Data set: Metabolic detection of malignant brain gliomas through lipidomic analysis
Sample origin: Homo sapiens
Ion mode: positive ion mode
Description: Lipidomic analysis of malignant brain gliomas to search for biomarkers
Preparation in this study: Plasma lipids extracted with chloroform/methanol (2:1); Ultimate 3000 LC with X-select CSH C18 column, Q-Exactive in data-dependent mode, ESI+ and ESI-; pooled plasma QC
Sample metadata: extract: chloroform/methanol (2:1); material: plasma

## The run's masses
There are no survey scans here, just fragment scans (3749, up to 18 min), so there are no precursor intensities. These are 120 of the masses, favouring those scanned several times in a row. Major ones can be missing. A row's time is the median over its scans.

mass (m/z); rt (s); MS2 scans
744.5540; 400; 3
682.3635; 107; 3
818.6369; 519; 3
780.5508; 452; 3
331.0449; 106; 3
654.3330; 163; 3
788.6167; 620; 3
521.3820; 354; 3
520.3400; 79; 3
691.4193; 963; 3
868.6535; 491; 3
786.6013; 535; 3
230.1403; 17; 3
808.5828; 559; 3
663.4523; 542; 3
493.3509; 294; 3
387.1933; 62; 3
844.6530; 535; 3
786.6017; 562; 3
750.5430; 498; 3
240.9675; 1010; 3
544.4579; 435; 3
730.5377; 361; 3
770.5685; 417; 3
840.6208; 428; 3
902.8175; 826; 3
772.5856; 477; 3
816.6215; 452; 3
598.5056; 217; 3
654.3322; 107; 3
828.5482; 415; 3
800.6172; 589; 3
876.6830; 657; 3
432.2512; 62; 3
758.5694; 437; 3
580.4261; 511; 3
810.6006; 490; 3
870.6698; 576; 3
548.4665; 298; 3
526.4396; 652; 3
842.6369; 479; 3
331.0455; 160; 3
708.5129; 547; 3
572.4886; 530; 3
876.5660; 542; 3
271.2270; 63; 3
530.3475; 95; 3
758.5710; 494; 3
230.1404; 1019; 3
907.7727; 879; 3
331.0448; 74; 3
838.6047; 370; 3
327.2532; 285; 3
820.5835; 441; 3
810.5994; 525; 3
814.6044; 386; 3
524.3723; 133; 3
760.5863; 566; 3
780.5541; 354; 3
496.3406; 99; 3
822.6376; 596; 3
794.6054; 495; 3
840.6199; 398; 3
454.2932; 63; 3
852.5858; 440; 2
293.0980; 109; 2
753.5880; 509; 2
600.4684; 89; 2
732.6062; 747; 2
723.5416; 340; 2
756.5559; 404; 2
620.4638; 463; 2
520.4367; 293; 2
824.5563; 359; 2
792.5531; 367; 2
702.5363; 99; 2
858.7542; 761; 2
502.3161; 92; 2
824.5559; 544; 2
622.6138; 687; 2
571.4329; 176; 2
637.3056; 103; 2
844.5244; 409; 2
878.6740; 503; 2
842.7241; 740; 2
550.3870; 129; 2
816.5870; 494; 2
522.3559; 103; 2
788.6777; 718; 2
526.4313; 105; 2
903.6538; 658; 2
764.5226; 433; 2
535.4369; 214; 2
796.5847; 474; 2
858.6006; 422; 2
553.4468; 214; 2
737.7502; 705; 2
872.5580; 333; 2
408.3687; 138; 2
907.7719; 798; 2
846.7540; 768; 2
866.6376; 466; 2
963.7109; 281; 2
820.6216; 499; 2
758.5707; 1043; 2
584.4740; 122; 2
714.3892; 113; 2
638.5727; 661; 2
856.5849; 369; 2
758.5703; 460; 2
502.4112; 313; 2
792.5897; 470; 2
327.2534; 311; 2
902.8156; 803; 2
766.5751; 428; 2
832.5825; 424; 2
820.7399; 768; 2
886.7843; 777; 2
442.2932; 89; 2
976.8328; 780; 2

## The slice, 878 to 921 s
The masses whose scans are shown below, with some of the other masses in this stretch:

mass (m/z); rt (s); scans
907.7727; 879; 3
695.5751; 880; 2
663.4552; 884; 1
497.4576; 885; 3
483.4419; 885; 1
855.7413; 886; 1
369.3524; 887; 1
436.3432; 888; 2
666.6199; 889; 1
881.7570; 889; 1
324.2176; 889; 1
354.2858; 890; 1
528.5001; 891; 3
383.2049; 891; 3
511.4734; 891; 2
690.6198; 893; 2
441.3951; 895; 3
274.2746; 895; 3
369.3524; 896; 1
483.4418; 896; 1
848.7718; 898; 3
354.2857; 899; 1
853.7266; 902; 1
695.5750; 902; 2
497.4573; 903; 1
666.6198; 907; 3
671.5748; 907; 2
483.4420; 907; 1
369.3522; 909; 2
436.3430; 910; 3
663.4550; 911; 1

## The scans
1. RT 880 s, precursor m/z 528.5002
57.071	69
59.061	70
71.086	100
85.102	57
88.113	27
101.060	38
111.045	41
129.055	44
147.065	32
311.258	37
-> Composition C32H66NO4+; not identified further. (p = 0.95). Likely class: Fatty Acyls.
Peaks:
  m/z 147.065 C6H11O4+
  m/z 129.055 C6H9O3+
  m/z 111.045 C6H7O2+
  m/z 101.060 C5H9O2+
  m/z 85.102 C6H13+
  m/z 71.086 C5H11+
  m/z 57.071 C4H9+

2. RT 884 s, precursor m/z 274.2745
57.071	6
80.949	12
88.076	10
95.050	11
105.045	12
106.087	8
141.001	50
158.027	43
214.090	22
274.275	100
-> Composition C16H36NO2+; not identified further. Some main peaks are unassigned, so the spectrum may be mixed.

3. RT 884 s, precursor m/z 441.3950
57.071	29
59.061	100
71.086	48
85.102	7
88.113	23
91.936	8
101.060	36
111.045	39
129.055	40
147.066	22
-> Likely formula C27H52O4 ([M+H]+, ion C27H53O4+). (p = 0.90). Likely class: Fatty Acyls.
Possible structures for C27H52O4 [M+H]+ (probability):
  CCCCCCCCCCCCCOC(=O)CCCCC(=O)OCCCCCCCC (in silico) (0.14)
  something else (0.86)
Peaks:
  m/z 147.066 C6H11O4+
  m/z 129.055 C6H9O3+
  m/z 111.045 C6H7O2+
  m/z 101.060 C5H9O2+
  m/z 85.102 C6H13+
  m/z 71.086 C5H11+
  m/z 57.071 C4H9+

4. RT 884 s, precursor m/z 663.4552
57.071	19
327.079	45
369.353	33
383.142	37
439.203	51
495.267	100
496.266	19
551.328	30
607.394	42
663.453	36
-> Level 3: C42H63O4P | [M+H]+ | Tris(2,4-di-tert-butylphenyl)phosphate or isomer | CC(C)(C)c1ccc(OP(=O)(Oc2ccc(C(C)(C)C)cc2C(C)(C)C)Oc2ccc(C(C)(C)C)cc2C(C)(C)C)c(C(C)(C)C)c1. Class: Organic acids and derivatives / Organic phosphoric acids and derivatives.
Peaks:
  m/z 663.453 C42H64O4P+ (precursor)
  m/z 607.394 C38H56O4P+ (C4H8 lost)
  m/z 495.267 C30H40O4P+
  m/z 439.203 C26H32O4P+
  m/z 383.142 C22H24O4P+
  m/z 327.079 C18H16O4P+

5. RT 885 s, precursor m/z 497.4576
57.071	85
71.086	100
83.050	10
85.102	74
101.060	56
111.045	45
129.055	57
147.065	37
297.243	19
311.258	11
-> Composition C31H61O4+; not identified further. (p = 0.99). Likely class: Fatty Acyls.
Peaks:
  m/z 311.258 C19H35O3+
  m/z 297.243 C18H33O3+
  m/z 147.065 C6H11O4+
  m/z 129.055 C6H9O3+
  m/z 111.045 C6H7O2+
  m/z 101.060 C5H9O2+
  m/z 85.102 C6H13+
  m/z 83.050 C5H7O+
  m/z 71.086 C5H11+
  m/z 57.071 C4H9+

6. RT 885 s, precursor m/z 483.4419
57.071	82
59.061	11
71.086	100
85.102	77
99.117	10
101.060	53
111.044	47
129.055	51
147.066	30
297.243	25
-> Likely formula C30H58O4 ([M+H]+, ion C30H59O4+). (p = 0.98). Likely class: Fatty Acyls.
Possible structures for C30H58O4 [M+H]+ (probability):
  bis(10-methylundecyl) hexanedioate, CC(C)CCCCCCCCCOC(=O)CCCCC(=O)OCCCCCCCCCC(C)C (0.24)
  didodecyl hexanedioate, CCCCCCCCCCCCOC(=O)CCCCC(=O)OCCCCCCCCCCCC (0.09)
  bis(2-ethyldecyl) hexanedioate, CCCCCCCCC(CC)COC(=O)CCCCC(=O)OCC(CC)CCCCCCCC (0.05)
  bis(2-butyloctyl) hexanedioate, CCCCCCC(CCCC)COC(=O)CCCCC(=O)OCC(CCCC)CCCCCC (0.04)
  something else (0.58)
Peaks:
  m/z 297.243 C18H33O3+
  m/z 147.066 C6H11O4+
  m/z 129.055 C6H9O3+
  m/z 111.044 C6H7O2+
  m/z 101.060 C5H9O2+
  m/z 99.117 C7H15+
  m/z 85.102 C6H13+
  m/z 71.086 C5H11+
  m/z 57.071 C4H9+

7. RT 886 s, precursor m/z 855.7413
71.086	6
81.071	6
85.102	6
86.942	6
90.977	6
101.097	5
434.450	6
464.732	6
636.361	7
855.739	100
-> Best ion formula, uncertain: C50H99N2O8+. (p = 0.72).
Peaks:
  m/z 855.739 C50H99N2O8+ (precursor)
  m/z 101.097 C6H13O+
  m/z 85.102 C6H13+
  m/z 81.071 C6H9+
  m/z 71.086 C5H11+

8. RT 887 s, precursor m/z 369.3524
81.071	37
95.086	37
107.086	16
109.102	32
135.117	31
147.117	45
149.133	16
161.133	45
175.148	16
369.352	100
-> Composition C27H45+; not identified further. (p = 1.00). Likely class: Steroids and steroid derivatives. Possibly formed in the source.
Peaks:
  m/z 369.352 C27H45+ (precursor)
  m/z 175.148 C13H19+
  m/z 161.133 C12H17+
  m/z 149.133 C11H17+
  m/z 147.117 C11H15+
  m/z 135.117 C10H15+
  m/z 109.102 C8H13+
  m/z 107.086 C8H11+
  m/z 95.086 C7H11+
  m/z 81.071 C6H9+

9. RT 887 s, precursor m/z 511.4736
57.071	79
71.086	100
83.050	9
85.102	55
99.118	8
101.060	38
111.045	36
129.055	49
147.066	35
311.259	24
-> Composition C32H63O4+; not identified further. (p = 0.99). Likely class: Fatty Acyls.
Peaks:
  m/z 311.259 C19H35O3+
  m/z 147.066 C6H11O4+
  m/z 129.055 C6H9O3+
  m/z 111.045 C6H7O2+
  m/z 101.060 C5H9O2+
  m/z 99.118 C7H15+
  m/z 85.102 C6H13+
  m/z 83.050 C5H7O+
  m/z 71.086 C5H11+
  m/z 57.071 C4H9+

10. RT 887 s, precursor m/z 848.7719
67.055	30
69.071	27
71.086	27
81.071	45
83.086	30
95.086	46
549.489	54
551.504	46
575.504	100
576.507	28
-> Level 3: TG 50:2 | C53H98O6 | [M+NH4]+. Sum composition; the individual chains are not resolved.
Peaks:
  m/z 575.504 C37H67O4+
  m/z 551.504 C35H67O4+
  m/z 549.489 C35H65O4+
  m/z 95.086 C7H11+
  m/z 83.086 C6H11+
  m/z 81.071 C6H9+
  m/z 71.086 C5H11+
  m/z 69.071 C5H9+
  m/z 67.055 C5H7+

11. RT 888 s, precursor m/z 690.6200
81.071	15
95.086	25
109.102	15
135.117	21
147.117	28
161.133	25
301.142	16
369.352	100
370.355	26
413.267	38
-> cholesteryl ester; CE 20:4; C47H76O2; [M+NH4]+. Double-bond position and branching are not determined.
Peaks:
  m/z 369.352 C27H45+
  m/z 161.133 C12H17+
  m/z 147.117 C11H15+
  m/z 135.117 C10H15+
  m/z 109.102 C8H13+
  m/z 95.086 C7H11+
  m/z 81.071 C6H9+

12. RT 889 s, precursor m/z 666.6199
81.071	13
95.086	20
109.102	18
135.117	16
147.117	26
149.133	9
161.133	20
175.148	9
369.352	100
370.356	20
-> Lipid: CE 18:2 (C45H76O2, [M+NH4]+).
Peaks:
  m/z 369.352 C27H45+
  m/z 175.148 C13H19+
  m/z 161.133 C12H17+
  m/z 149.133 C11H17+
  m/z 147.117 C11H15+
  m/z 135.117 C10H15+
  m/z 109.102 C8H13+
  m/z 95.086 C7H11+
  m/z 81.071 C6H9+

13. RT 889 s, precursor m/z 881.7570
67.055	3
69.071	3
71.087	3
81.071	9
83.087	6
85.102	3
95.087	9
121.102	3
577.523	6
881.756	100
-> Likely formula C55H102O6 ([M+Na]+, ion C55H102NaO6+). (p = 0.87). Likely class: Glycerolipids.
Peaks:
  m/z 881.756 C55H102NaO6+ (precursor)
  m/z 577.523 C37H69O4+
  m/z 121.102 C9H13+
  m/z 95.087 C7H11+
  m/z 85.102 C6H13+
  m/z 83.087 C6H11+
  m/z 81.071 C6H9+
  m/z 71.087 C5H11+
  m/z 69.071 C5H9+
  m/z 67.055 C5H7+

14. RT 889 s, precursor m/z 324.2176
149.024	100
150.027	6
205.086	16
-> Tentatively 2-O-(3-methylbutyl) 1-O-pentyl benzene-1,2-dicarboxylate, CCCCCOC(=O)c1ccccc1C(=O)OCCC(C)C or a related isomer (C18H26O4, [M+NH4]+). (p = 0.51). Likely class: Benzene and substituted derivatives.
Peaks:
  m/z 149.024 C8H5O3+

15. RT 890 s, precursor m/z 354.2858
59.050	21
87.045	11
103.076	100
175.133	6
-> Likely formula C17H36O6 ([M+NH4]+, ion C17H40NO6+). (p = 0.95). Likely class: Organooxygen compounds.
Possible structures for C17H36O6 [M+NH4]+ (probability):
  CCCCOCCOCCOCOCCOCCOCCCC (0.42)
  something else (0.58)
Peaks:
  m/z 175.133 C9H19O3+
  m/z 103.076 C5H11O2+
  m/z 87.045 C4H7O2+
  m/z 59.050 C3H7O+

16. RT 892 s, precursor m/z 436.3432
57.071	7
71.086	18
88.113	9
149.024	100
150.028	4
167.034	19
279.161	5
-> Likely formula C26H42O4 ([M+NH4]+, ion C26H46NO4+). (p = 0.92). Likely class: Benzene and substituted derivatives.
Possible structures for C26H42O4 [M+NH4]+ (probability):
  Dinonyl phthalate, CCCCCCCCCOC(=O)c1ccccc1C(=O)OCCCCCCCCC (0.11)
  Octyl decyl phthalate, CCCCCCCCCCOC(=O)c1ccccc1C(=O)OCCCCCCCC (0.05)
  1-O-heptyl 2-O-undecyl benzene-1,2-dicarboxylate, CCCCCCCCCCCOC(=O)c1ccccc1C(=O)OCCCCCCC (0.04)
  bis(2-ethylheptyl) benzene-1,2-dicarboxylate, CCCCCC(CC)COC(=O)c1ccccc1C(=O)OCC(CC)CCCCC (0.03)
  something else (0.77)
Peaks:
  m/z 279.161 C16H23O4+
  m/z 167.034 C8H7O4+
  m/z 149.024 C8H5O3+
  m/z 71.086 C5H11+
  m/z 57.071 C4H9+

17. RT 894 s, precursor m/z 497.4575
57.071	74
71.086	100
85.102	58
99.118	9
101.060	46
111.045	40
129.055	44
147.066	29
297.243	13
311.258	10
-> Composition C31H61O4+; not identified further. (p = 0.99). Likely class: Fatty Acyls.
Peaks:
  m/z 311.258 C19H35O3+
  m/z 297.243 C18H33O3+
  m/z 147.066 C6H11O4+
  m/z 129.055 C6H9O3+
  m/z 111.045 C6H7O2+
  m/z 101.060 C5H9O2+
  m/z 99.118 C7H15+
  m/z 85.102 C6H13+
  m/z 71.086 C5H11+
  m/z 57.071 C4H9+

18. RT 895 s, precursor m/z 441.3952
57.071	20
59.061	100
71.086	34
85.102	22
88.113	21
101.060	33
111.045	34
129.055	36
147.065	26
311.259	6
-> Likely formula C27H52O4 ([M+H]+, ion C27H53O4+). (p = 0.90). Likely class: Fatty Acyls.
Possible structures for C27H52O4 [M+H]+ (probability):
  CCCCCCCCCCCCCOC(=O)CCCCC(=O)OCCCCCCCC (in silico) (0.14)
  something else (0.86)
Peaks:
  m/z 311.259 C19H35O3+
  m/z 147.065 C6H11O4+
  m/z 129.055 C6H9O3+
  m/z 111.045 C6H7O2+
  m/z 101.060 C5H9O2+
  m/z 85.102 C6H13+
  m/z 71.086 C5H11+
  m/z 57.071 C4H9+

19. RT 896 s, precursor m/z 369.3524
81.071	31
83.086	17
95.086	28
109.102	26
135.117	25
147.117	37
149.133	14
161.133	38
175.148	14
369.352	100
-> Composition C27H45+; not identified further. (p = 1.00). Likely class: Steroids and steroid derivatives. Possibly formed in the source.
Peaks:
  m/z 369.352 C27H45+ (precursor)
  m/z 175.148 C13H19+
  m/z 161.133 C12H17+
  m/z 149.133 C11H17+
  m/z 147.117 C11H15+
  m/z 135.117 C10H15+
  m/z 109.102 C8H13+
  m/z 95.086 C7H11+
  m/z 83.086 C6H11+
  m/z 81.071 C6H9+

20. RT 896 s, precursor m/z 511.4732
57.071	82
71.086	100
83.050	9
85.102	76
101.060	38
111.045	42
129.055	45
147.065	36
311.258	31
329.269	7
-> Composition C32H63O4+; not identified further. (p = 0.99). Likely class: Fatty Acyls.
Peaks:
  m/z 329.269 C19H37O4+
  m/z 311.258 C19H35O3+
  m/z 147.065 C6H11O4+
  m/z 129.055 C6H9O3+
  m/z 111.045 C6H7O2+
  m/z 101.060 C5H9O2+
  m/z 85.102 C6H13+
  m/z 83.050 C5H7O+
  m/z 71.086 C5H11+
  m/z 57.071 C4H9+

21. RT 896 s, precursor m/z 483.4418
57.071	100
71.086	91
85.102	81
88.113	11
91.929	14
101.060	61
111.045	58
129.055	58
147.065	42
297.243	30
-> Likely formula C30H58O4 ([M+H]+, ion C30H59O4+). (p = 0.98). Likely class: Fatty Acyls.
Possible structures for C30H58O4 [M+H]+ (probability):
  bis(10-methylundecyl) hexanedioate, CC(C)CCCCCCCCCOC(=O)CCCCC(=O)OCCCCCCCCCC(C)C (0.24)
  didodecyl hexanedioate, CCCCCCCCCCCCOC(=O)CCCCC(=O)OCCCCCCCCCCCC (0.09)
  bis(2-ethyldecyl) hexanedioate, CCCCCCCCC(CC)COC(=O)CCCCC(=O)OCC(CC)CCCCCCCC (0.05)
  bis(2-butyloctyl) hexanedioate, CCCCCCC(CCCC)COC(=O)CCCCC(=O)OCC(CCCC)CCCCCC (0.04)
  something else (0.58)
Peaks:
  m/z 297.243 C18H33O3+
  m/z 147.065 C6H11O4+
  m/z 129.055 C6H9O3+
  m/z 111.045 C6H7O2+
  m/z 101.060 C5H9O2+
  m/z 85.102 C6H13+
  m/z 71.086 C5H11+
  m/z 57.071 C4H9+

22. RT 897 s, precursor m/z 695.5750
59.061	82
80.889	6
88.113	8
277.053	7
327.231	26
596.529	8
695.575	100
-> Best ion formula, uncertain: C47H76NaO2+. A better scan would help confirm this.

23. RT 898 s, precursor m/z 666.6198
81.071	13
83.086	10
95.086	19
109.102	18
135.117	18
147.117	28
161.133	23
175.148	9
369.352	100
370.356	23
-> Level 3: CE 18:2 | C45H76O2 | [M+NH4]+.
Peaks:
  m/z 369.352 C27H45+
  m/z 175.148 C13H19+
  m/z 161.133 C12H17+
  m/z 147.117 C11H15+
  m/z 135.117 C10H15+
  m/z 109.102 C8H13+
  m/z 95.086 C7H11+
  m/z 83.086 C6H11+
  m/z 81.071 C6H9+

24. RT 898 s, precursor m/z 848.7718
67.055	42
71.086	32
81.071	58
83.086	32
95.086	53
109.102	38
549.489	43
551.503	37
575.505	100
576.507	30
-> Level 3: TG 50:2 | C53H98O6 | [M+NH4]+. Sum composition; the individual chains are not resolved.
Peaks:
  m/z 575.505 C37H67O4+
  m/z 549.489 C35H65O4+
  m/z 109.102 C8H13+
  m/z 95.086 C7H11+
  m/z 83.086 C6H11+
  m/z 81.071 C6H9+
  m/z 71.086 C5H11+
  m/z 67.055 C5H7+

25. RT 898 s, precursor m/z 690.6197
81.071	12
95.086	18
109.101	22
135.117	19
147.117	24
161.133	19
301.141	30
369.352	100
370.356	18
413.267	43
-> Lipid: CE 20:4 (C47H76O2, [M+NH4]+). The chain is known only by its carbons and double bonds.
Peaks:
  m/z 369.352 C27H45+
  m/z 161.133 C12H17+
  m/z 147.117 C11H15+
  m/z 135.117 C10H15+
  m/z 109.101 C8H13+
  m/z 95.086 C7H11+
  m/z 81.071 C6H9+

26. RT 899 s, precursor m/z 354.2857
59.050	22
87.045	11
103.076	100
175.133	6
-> Likely formula C17H36O6 ([M+NH4]+, ion C17H40NO6+). (p = 0.95). Likely class: Organooxygen compounds.
Possible structures for C17H36O6 [M+NH4]+ (probability):
  CCCCOCCOCCOCOCCOCCOCCCC (0.42)
  something else (0.58)
Peaks:
  m/z 175.133 C9H19O3+
  m/z 103.076 C5H11O2+
  m/z 87.045 C4H7O2+
  m/z 59.050 C3H7O+

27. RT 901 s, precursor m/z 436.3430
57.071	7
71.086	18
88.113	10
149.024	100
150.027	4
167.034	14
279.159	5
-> Likely formula C26H42O4 ([M+NH4]+, ion C26H46NO4+). (p = 0.92). Likely class: Benzene and substituted derivatives.
Possible structures for C26H42O4 [M+NH4]+ (probability):
  Dinonyl phthalate, CCCCCCCCCOC(=O)c1ccccc1C(=O)OCCCCCCCCC (0.11)
  Octyl decyl phthalate, CCCCCCCCCCOC(=O)c1ccccc1C(=O)OCCCCCCCC (0.05)
  1-O-heptyl 2-O-undecyl benzene-1,2-dicarboxylate, CCCCCCCCCCCOC(=O)c1ccccc1C(=O)OCCCCCCC (0.04)
  bis(2-ethylheptyl) benzene-1,2-dicarboxylate, CCCCCC(CC)COC(=O)c1ccccc1C(=O)OCC(CC)CCCCC (0.03)
  something else (0.77)
Peaks:
  m/z 279.159 C16H23O4+
  m/z 167.034 C8H7O4+
  m/z 149.024 C8H5O3+
  m/z 71.086 C5H11+
  m/z 57.071 C4H9+

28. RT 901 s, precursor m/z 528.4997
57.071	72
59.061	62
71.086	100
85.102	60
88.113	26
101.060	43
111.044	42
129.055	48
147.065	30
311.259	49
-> Composition C32H66NO4+; not identified further. (p = 0.95). Likely class: Fatty Acyls.
Peaks:
  m/z 147.065 C6H11O4+
  m/z 129.055 C6H9O3+
  m/z 111.044 C6H7O2+
  m/z 101.060 C5H9O2+
  m/z 85.102 C6H13+
  m/z 71.086 C5H11+
  m/z 57.071 C4H9+

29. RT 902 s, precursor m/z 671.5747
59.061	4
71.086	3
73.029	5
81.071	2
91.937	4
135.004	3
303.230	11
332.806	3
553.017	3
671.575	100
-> A weak lead: CE 18:2, C45H76O2, [M+Na]+. A better scan would help confirm this. (p = 0.55).
Peaks:
  m/z 671.575 C45H76NaO2+ (precursor)
  m/z 303.230 C18H32NaO2+
  m/z 81.071 C6H9+
  m/z 73.029 C3H5O2+
  m/z 71.086 C5H11+

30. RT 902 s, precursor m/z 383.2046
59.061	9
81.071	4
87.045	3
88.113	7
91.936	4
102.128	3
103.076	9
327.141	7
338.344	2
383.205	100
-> Tentatively Tributyl citrate, CCCCOC(=O)CC(O)(CC(=O)OCCCC)C(=O)OCCCC (C18H32O7, [M+Na]+).

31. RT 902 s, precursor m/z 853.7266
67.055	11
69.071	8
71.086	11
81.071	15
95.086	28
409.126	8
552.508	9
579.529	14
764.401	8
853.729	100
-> Best ion formula, uncertain: C53H98NaO6+.
Peaks:
  m/z 853.729 C53H98NaO6+ (precursor)
  m/z 95.086 C7H11+
  m/z 81.071 C6H9+
  m/z 71.086 C5H11+
  m/z 69.071 C5H9+
  m/z 67.055 C5H7+

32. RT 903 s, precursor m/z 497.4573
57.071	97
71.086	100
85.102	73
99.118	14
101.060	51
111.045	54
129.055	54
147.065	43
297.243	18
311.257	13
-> Composition C31H61O4+; not identified further. (p = 0.99). Likely class: Fatty Acyls.
Peaks:
  m/z 297.243 C18H33O3+
  m/z 147.065 C6H11O4+
  m/z 129.055 C6H9O3+
  m/z 111.045 C6H7O2+
  m/z 101.060 C5H9O2+
  m/z 99.118 C7H15+
  m/z 85.102 C6H13+
  m/z 71.086 C5H11+
  m/z 57.071 C4H9+

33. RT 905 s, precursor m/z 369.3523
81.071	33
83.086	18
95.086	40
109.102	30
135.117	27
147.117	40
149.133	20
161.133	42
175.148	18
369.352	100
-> Composition C27H45+; not identified further. (p = 1.00). Likely class: Steroids and steroid derivatives. Possibly formed in the source.
Peaks:
  m/z 369.352 C27H45+ (precursor)
  m/z 175.148 C13H19+
  m/z 161.133 C12H17+
  m/z 149.133 C11H17+
  m/z 147.117 C11H15+
  m/z 135.117 C10H15+
  m/z 109.102 C8H13+
  m/z 95.086 C7H11+
  m/z 83.086 C6H11+
  m/z 81.071 C6H9+

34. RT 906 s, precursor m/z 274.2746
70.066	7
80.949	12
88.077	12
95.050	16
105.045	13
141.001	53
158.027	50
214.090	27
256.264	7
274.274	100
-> Composition C16H36NO2+; not identified further. Some main peaks are unassigned, so the spectrum may be mixed.

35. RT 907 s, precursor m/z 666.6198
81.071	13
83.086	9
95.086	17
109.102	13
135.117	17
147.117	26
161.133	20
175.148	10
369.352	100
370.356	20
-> cholesteryl ester; CE 18:2; C45H76O2; [M+NH4]+.
Peaks:
  m/z 369.352 C27H45+
  m/z 175.148 C13H19+
  m/z 161.133 C12H17+
  m/z 147.117 C11H15+
  m/z 135.117 C10H15+
  m/z 109.102 C8H13+
  m/z 95.086 C7H11+
  m/z 83.086 C6H11+
  m/z 81.071 C6H9+

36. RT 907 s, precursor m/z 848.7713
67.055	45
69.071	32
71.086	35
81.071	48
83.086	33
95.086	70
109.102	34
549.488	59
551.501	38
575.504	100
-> triacylglycerol; TG 50:2; C53H98O6; [M+NH4]+. Sum composition; the individual chains are not resolved.
Peaks:
  m/z 575.504 C37H67O4+
  m/z 549.488 C35H65O4+
  m/z 109.102 C8H13+
  m/z 95.086 C7H11+
  m/z 83.086 C6H11+
  m/z 81.071 C6H9+
  m/z 71.086 C5H11+
  m/z 69.071 C5H9+
  m/z 67.055 C5H7+

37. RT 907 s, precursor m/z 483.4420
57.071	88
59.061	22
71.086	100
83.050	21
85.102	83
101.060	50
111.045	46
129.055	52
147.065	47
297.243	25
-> Likely formula C30H58O4 ([M+H]+, ion C30H59O4+). (p = 0.98). Likely class: Fatty Acyls.
Possible structures for C30H58O4 [M+H]+ (probability):
  bis(10-methylundecyl) hexanedioate, CC(C)CCCCCCCCCOC(=O)CCCCC(=O)OCCCCCCCCCC(C)C (0.24)
  didodecyl hexanedioate, CCCCCCCCCCCCOC(=O)CCCCC(=O)OCCCCCCCCCCCC (0.09)
  bis(2-ethyldecyl) hexanedioate, CCCCCCCCC(CC)COC(=O)CCCCC(=O)OCC(CC)CCCCCCCC (0.05)
  bis(2-butyloctyl) hexanedioate, CCCCCCC(CCCC)COC(=O)CCCCC(=O)OCC(CCCC)CCCCCC (0.04)
  something else (0.58)
Peaks:
  m/z 297.243 C18H33O3+
  m/z 147.065 C6H11O4+
  m/z 129.055 C6H9O3+
  m/z 111.045 C6H7O2+
  m/z 101.060 C5H9O2+
  m/z 85.102 C6H13+
  m/z 83.050 C5H7O+
  m/z 71.086 C5H11+
  m/z 57.071 C4H9+

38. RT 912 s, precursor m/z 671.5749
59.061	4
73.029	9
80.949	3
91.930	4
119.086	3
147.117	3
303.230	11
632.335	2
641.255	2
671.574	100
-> Lipid CE 18:2 (C45H76O2, [M+Na]+); chains and positions are not fixed. Another ion of the same compound would help confirm this. (p = 0.90).
Peaks:
  m/z 671.574 C45H76NaO2+ (precursor)
  m/z 303.230 C18H32NaO2+
  m/z 147.117 C11H15+
  m/z 119.086 C9H11+
  m/z 73.029 C3H5O2+

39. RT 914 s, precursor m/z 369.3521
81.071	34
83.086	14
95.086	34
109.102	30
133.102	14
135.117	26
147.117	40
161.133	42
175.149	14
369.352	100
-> Composition C27H45+; not identified further. (p = 1.00). Likely class: Steroids and steroid derivatives. Possibly formed in the source.
Peaks:
  m/z 369.352 C27H45+ (precursor)
  m/z 175.149 C13H19+
  m/z 161.133 C12H17+
  m/z 147.117 C11H15+
  m/z 135.117 C10H15+
  m/z 133.102 C10H13+
  m/z 109.102 C8H13+
  m/z 95.086 C7H11+
  m/z 83.086 C6H11+
  m/z 81.071 C6H9+

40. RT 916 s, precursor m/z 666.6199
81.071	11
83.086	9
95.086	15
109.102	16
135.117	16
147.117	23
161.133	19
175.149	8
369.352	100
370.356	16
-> Lipid: CE 18:2 (C45H76O2, [M+NH4]+).
Peaks:
  m/z 369.352 C27H45+
  m/z 175.149 C13H19+
  m/z 161.133 C12H17+
  m/z 147.117 C11H15+
  m/z 135.117 C10H15+
  m/z 109.102 C8H13+
  m/z 95.086 C7H11+
  m/z 83.086 C6H11+
  m/z 81.071 C6H9+

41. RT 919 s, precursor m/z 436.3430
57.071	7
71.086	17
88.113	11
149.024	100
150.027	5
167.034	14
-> Likely formula C26H42O4 ([M+NH4]+, ion C26H46NO4+). (p = 0.92). Likely class: Benzene and substituted derivatives.
Possible structures for C26H42O4 [M+NH4]+ (probability):
  Dinonyl phthalate, CCCCCCCCCOC(=O)c1ccccc1C(=O)OCCCCCCCCC (0.11)
  Octyl decyl phthalate, CCCCCCCCCCOC(=O)c1ccccc1C(=O)OCCCCCCCC (0.05)
  1-O-heptyl 2-O-undecyl benzene-1,2-dicarboxylate, CCCCCCCCCCCOC(=O)c1ccccc1C(=O)OCCCCCCC (0.04)
  bis(2-ethylheptyl) benzene-1,2-dicarboxylate, CCCCCC(CC)COC(=O)c1ccccc1C(=O)OCC(CC)CCCCC (0.03)
  something else (0.77)
Peaks:
  m/z 167.034 C8H7O4+
  m/z 149.024 C8H5O3+
  m/z 71.086 C5H11+
  m/z 57.071 C4H9+

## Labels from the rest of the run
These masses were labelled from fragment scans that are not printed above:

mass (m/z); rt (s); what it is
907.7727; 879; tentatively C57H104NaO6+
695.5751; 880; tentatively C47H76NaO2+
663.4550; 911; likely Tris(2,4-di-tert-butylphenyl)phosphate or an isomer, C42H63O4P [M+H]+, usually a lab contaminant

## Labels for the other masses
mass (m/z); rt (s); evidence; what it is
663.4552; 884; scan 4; tentatively Tris(2,4-di-tert-butylphenyl)phosphate or an isomer, C42H63O4P [M+H]+, usually a lab contaminant
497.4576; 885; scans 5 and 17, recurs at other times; C31H61O4+ (perhaps background, or a peak's tail)
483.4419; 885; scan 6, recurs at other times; probably C30H58O4 [M+H]+ (perhaps background, or a peak's tail)
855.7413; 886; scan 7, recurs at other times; tentatively C50H99N2O8+ (perhaps background, or a peak's tail)
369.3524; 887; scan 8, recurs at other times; C27H45+ (perhaps background, or a peak's tail)
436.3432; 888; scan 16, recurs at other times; probably C26H42O4 [M+NH4]+ (perhaps background, or a peak's tail)
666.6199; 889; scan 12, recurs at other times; CE 18:2, C45H76O2 [M+NH4]+ (perhaps background, or a peak's tail)
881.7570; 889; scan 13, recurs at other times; probably C55H102O6 [M+Na]+ (perhaps background, or a peak's tail)
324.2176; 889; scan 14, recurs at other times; tentatively 2-O-(3-methylbutyl) 1-O-pentyl benzene-1,2-dicarboxylate or an isomer, C18H26O4 [M+NH4]+, usually a lab contaminant (perhaps background, or a peak's tail)
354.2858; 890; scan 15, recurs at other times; probably C17H36O6 [M+NH4]+ (perhaps background, or a peak's tail)
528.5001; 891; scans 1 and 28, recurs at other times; C32H66NO4+ (perhaps background, or a peak's tail)
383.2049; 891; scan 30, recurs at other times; tentatively Tributyl citrate, C18H32O7 [M+Na]+, usually a lab contaminant (perhaps background, or a peak's tail)
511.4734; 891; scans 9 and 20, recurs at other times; C32H63O4+ (perhaps background, or a peak's tail)
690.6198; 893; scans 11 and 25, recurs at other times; CE 20:4, C47H76O2 [M+NH4]+ (perhaps background, or a peak's tail)
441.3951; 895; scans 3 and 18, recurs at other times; probably C27H52O4 [M+H]+ (perhaps background, or a peak's tail)
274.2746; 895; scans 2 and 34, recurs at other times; probably C16H36NO2+ (the spectrum may be mixed) (perhaps background, or a peak's tail)
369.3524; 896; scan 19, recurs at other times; C27H45+ (perhaps background, or a peak's tail)
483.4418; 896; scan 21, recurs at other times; probably C30H58O4 [M+H]+ (perhaps background, or a peak's tail)
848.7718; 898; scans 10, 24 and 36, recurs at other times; TG 50:2, C53H98O6 [M+NH4]+ (perhaps background, or a peak's tail)
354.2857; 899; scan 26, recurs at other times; probably C17H36O6 [M+NH4]+ (perhaps background, or a peak's tail)
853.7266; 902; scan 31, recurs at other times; tentatively C53H98NaO6+ (perhaps background, or a peak's tail)
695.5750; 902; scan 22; tentatively C47H76NaO2+
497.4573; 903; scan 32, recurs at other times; C31H61O4+ (perhaps background, or a peak's tail)
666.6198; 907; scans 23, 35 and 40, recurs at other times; CE 18:2, C45H76O2 [M+NH4]+ (perhaps background, or a peak's tail)
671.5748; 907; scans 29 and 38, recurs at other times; likely CE 18:2, C45H76O2 [M+Na]+ (perhaps background, or a peak's tail)
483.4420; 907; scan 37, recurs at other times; probably C30H58O4 [M+H]+ (perhaps background, or a peak's tail)
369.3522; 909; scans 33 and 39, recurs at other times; C27H45+ (perhaps background, or a peak's tail)
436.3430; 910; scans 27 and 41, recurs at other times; probably C26H42O4 [M+NH4]+ (perhaps background, or a peak's tail)